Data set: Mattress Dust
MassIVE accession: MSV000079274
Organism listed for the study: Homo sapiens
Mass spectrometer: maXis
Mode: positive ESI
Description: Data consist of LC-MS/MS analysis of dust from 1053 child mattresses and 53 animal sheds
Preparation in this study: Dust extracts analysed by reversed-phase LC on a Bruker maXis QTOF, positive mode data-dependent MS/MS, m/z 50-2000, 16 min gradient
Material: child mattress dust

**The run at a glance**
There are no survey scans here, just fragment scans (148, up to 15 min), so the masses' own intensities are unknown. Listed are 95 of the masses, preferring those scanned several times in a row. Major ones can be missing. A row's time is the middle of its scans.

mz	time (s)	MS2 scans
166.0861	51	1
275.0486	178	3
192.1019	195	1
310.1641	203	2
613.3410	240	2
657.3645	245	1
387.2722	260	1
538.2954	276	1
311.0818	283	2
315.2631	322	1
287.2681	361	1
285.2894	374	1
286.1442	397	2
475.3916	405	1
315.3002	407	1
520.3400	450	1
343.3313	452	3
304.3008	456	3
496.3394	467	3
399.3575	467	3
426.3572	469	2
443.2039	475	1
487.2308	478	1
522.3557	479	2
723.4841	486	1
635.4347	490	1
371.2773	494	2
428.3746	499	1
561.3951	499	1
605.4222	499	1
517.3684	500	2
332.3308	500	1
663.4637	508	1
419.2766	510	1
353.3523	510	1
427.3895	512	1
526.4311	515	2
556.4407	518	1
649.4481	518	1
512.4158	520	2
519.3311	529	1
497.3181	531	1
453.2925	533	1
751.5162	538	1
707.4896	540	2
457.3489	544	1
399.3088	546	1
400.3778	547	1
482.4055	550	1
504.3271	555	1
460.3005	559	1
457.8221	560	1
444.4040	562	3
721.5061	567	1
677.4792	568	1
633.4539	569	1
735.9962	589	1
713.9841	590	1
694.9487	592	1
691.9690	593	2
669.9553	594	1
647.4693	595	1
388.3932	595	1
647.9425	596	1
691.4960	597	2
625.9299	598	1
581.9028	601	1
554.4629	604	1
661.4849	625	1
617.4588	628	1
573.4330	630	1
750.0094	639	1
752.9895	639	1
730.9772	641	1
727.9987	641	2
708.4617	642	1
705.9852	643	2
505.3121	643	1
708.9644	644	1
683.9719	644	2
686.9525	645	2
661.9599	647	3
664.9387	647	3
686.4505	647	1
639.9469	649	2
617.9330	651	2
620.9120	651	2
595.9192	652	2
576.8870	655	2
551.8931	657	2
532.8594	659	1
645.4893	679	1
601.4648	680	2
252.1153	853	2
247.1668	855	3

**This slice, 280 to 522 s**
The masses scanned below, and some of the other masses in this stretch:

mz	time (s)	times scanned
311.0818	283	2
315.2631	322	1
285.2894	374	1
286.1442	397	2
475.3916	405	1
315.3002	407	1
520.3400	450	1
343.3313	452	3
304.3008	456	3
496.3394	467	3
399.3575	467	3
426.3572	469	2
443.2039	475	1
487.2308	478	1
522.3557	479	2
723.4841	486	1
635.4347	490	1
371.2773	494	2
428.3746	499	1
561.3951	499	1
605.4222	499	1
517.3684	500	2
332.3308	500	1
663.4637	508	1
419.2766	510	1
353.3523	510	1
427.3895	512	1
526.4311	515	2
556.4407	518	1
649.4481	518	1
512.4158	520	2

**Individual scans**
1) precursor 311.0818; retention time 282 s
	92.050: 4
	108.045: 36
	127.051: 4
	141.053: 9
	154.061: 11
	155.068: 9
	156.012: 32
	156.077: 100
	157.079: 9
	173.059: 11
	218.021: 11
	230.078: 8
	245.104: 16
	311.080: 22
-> Likely Sulfadimethoxine, COc1cc(NS(=O)(=O)c2ccc(N)cc2)nc(OC)n1 (C12H14N4O4S, [M+H]+). Class: Benzene and substituted derivatives.
Peaks: 92.050: C6H6N+ from *c1ccc(N)cc1; 108.045: C6H6NO+; 154.061: C6H8N3O2+ from *Nc1cc(OC)nc(OC)n1; 156.012: C6H6NO2S+ from *S(=O)(=O)c1ccc(N)cc1; 156.077: C6H10N3O2+ from *Nc1cc(OC)nc(OC)n1; 245.104: C12H13N4O2+ (H2O2S lost); 311.080: C12H15N4O4S+ (precursor)
Candidates for C12H14N4O4S [M+H]+, with the chance of each: Sulfadimethoxine, COc1cc(NS(=O)(=O)c2ccc(N)cc2)nc(OC)n1 (0.78); sulphamoprine, COc1cc(OC)nc(NS(=O)(=O)c2ccc(N)cc2)n1 (0.09); Sulfadoxine, COc1ncnc(NS(=O)(=O)c2ccc(N)cc2)c1OC (0.05); not listed (0.08)

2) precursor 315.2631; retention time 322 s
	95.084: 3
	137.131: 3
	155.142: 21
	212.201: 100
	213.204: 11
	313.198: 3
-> Tentatively 2-[3-(decanoylamino)propyl-dimethylazaniumyl]acetate, CCCCCCCCCC(=O)NCCC[N+](C)(C)CC(=O)[O-] (C17H34N2O3, [M+H]+).
Peaks: 155.142: C10H19O+; 212.201: C13H26NO+
Candidates for C17H34N2O3 [M+H]+, with the chance of each: 2-[3-(decanoylamino)propyl-dimethylazaniumyl]acetate, CCCCCCCCCC(=O)NCCC[N+](C)(C)CC(=O)[O-] (0.54); not listed (0.46)

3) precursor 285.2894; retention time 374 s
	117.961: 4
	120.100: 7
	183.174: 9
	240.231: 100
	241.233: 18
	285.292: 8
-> Likely formula C17H36N2O ([M+H]+, ion C17H37N2O+).
Peaks: 183.174: C12H23O+; 240.231: C15H30NO+ (C2H7N lost); 285.292: C17H37N2O+ (precursor)
Candidates for C17H36N2O [M+H]+, with the chance of each: N-[3-(Dimethylamino)propyl]dodecanamide, CCCCCCCCCCCC(=O)NCCCN(C)C (0.46); N-[2-(dimethylamino)ethyl]tridecanamide, CCCCCCCCCCCCC(=O)NCCN(C)C (0.10); N-[3-(ethylamino)propyl]dodecanamide, CCCCCCCCCCCC(=O)NCCCNCC (0.05); not listed (0.39)

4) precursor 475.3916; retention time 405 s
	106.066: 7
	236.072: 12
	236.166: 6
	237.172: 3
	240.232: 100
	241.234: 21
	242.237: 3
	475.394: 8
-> Formula candidates: C29H51N2O3+, score 0.14. Low-mass fragments fit 106.066 C7H8N+.

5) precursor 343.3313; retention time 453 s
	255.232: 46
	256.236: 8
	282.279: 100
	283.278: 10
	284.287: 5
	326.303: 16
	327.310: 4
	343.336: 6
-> Likely formula C20H42N2O2 ([M+H]+, ion C20H43N2O2+).
Peaks: 255.232: C16H31O2+ (C4H12N2 lost); 282.279: C18H36NO+ (C2H7NO lost); 326.303: C20H40NO2+ (NH3 lost)

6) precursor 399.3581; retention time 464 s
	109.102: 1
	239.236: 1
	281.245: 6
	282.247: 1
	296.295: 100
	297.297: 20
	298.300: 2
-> Likely pendecamaine, CCCCCCCCCCCCCCCC(=O)NCCC[N+](C)(C)CC(=O)[O-] or a close isomer (C23H46N2O3, [M+H]+). Class: Carboxylic acids and derivatives.
Peaks: 281.245: C18H33O2+; 296.295: C19H38NO+

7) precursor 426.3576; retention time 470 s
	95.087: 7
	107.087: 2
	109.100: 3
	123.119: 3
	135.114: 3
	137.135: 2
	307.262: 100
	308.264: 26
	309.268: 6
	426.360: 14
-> Formula candidates: C25H48NO4+, score 0.46. Low-mass fragments fit 95.087 C7H11+.

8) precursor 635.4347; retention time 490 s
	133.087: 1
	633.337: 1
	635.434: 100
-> Best ion formula, uncertain: C33H63O11+. This ion alone may not settle the call.

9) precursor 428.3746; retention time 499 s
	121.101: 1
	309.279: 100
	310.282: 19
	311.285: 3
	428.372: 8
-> [M]+ of C25H50NO4; a weak lead is CCCCCCCCC=CCCCCCCCC(=O)OCC[N+](C)(CCO)CCO or something close to it.
Peaks: 309.279: C20H37O2+; 428.372: C25H50NO4+ (precursor)

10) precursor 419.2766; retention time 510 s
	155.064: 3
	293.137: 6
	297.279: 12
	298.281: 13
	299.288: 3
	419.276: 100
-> Best ion formula, uncertain: C23H40NaO5+. This ion alone may not settle the call.

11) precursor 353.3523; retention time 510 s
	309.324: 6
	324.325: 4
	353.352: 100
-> Best ion formula, uncertain: C22H45N2O+.
Peaks: 309.324: C20H41N2+ (C2H4O lost); 324.325: C21H42NO+ (CH3N lost); 353.352: C22H45N2O+ (precursor)
Candidates, with the chance of each: 2-(2-heptadecyl-4,5-dihydroimidazol-1-yl)ethanol, CCCCCCCCCCCCCCCCCC1=NCCN1CCO as [M+H]+ (0.39); 1-(2-heptadecyl-4,5-dihydroimidazol-1-yl)ethanol, CCCCCCCCCCCCCCCCCC1=NCCN1C(C)O as [M+H]+ (0.07); CCCCCCCCCCCCCCCC1=NCC[N+]1(CC)CCO as [M]+ (0.04); not listed (0.50)

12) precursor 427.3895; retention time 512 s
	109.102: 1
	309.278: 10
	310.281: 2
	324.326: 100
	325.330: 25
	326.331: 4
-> [M+H]+ of C25H50N2O3; a weak lead is carboxymethyl-dimethyl-[3-(octadecanoylamino)propyl]azanium, CCCCCCCCCCCCCCCCCC(=O)NCCC[N+](C)(C)CC(=O)[O-] or something close to it.
Peaks: 309.278: C20H37O2+; 324.326: C21H42NO+

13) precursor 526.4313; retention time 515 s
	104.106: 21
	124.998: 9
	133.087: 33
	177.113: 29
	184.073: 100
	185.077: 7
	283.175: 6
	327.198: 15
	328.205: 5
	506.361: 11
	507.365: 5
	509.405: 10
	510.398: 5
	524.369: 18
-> Neutral losses: NH3 to 509.405. Low-mass fragments fit 104.106 C5H14NO+.

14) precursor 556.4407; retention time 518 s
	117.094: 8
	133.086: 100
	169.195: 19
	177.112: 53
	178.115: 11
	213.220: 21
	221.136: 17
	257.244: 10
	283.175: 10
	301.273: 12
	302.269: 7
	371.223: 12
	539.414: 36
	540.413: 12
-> [M+NH4]+ of C28H58O9; a weak lead is Octaethylene glycol monododecyl ether, CCCCCCCCCCCCOCCOCCOCCOCCOCCOCCOCCOCCO or something close to it. Class: Organooxygen compounds.
Peaks: 133.086: C6H13O3+; 169.195: C12H25+; 213.220: C14H29O+; 221.136: C10H21O5+; 257.244: C16H33O2+; 283.175: C12H27O7+; 301.273: C18H37O3+; 302.269: C17H36NO3+; 539.414: C28H59O9+ (NH3 lost); 540.413: C27H58NO9+ (CH4 lost)

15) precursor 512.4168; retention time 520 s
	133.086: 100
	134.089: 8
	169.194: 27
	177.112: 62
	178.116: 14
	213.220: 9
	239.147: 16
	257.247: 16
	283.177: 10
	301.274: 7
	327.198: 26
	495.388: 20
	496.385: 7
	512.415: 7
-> [M+NH4]+ of C26H54O8; a weak lead is Dodecylheptaglycol, CCCCCCCCCCCCOCCOCCOCCOCCOCCOCCOCCO or something close to it. Class: Organooxygen compounds.
Peaks: 133.086: C6H13O3+; 169.194: C12H25+; 213.220: C14H29O+; 239.147: C10H23O6+; 257.247: C16H33O2+; 283.177: C12H27O7+; 327.198: C14H31O8+; 495.388: C26H55O8+ (NH3 lost); 496.385: C25H54NO8+ (CH4 lost); 512.415: C26H58NO8+ (precursor)

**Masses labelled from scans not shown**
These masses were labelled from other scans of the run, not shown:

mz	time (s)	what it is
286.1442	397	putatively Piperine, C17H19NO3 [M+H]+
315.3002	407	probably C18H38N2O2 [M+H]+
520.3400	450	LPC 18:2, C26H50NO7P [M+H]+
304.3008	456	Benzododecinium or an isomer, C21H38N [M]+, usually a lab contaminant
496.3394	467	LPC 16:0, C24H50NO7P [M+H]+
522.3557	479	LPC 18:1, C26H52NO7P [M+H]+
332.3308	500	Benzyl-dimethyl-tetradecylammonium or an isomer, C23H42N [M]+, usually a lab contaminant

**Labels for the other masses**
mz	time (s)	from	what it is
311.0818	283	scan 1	likely Sulfadimethoxine, C12H14N4O4S [M+H]+, often an added standard
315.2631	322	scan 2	tentatively 2-[3-(decanoylamino)propyl-dimethylazaniumyl]acetate, C17H34N2O3 [M+H]+, usually a lab contaminant
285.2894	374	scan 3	probably C17H36N2O [M+H]+
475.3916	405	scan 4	no label
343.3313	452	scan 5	probably C20H42N2O2 [M+H]+
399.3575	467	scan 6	likely pendecamaine or an isomer, C23H46N2O3 [M+H]+, usually a lab contaminant
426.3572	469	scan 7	no label
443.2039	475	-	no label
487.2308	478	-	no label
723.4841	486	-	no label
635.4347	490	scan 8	tentatively C33H63O11+
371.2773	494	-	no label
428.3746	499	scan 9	tentatively CCCCCCCCC=CCCCCCCCC(=O)OCC[N+](C)(CCO)CCO or an isomer, C25H50NO4 [M]+, usually a lab contaminant
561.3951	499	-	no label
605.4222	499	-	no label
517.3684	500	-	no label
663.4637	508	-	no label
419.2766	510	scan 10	tentatively C23H40NaO5+
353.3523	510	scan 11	tentatively C22H45N2O+
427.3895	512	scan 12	tentatively carboxymethyl-dimethyl-[3-(octadecanoylamino)propyl]azanium or an isomer, C25H50N2O3 [M+H]+, usually a lab contaminant
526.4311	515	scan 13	no label
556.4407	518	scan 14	tentatively Octaethylene glycol monododecyl ether or an isomer, C28H58O9 [M+NH4]+, usually a lab contaminant
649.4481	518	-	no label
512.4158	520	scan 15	tentatively Dodecylheptaglycol or an isomer, C26H54O8 [M+NH4]+, usually a lab contaminant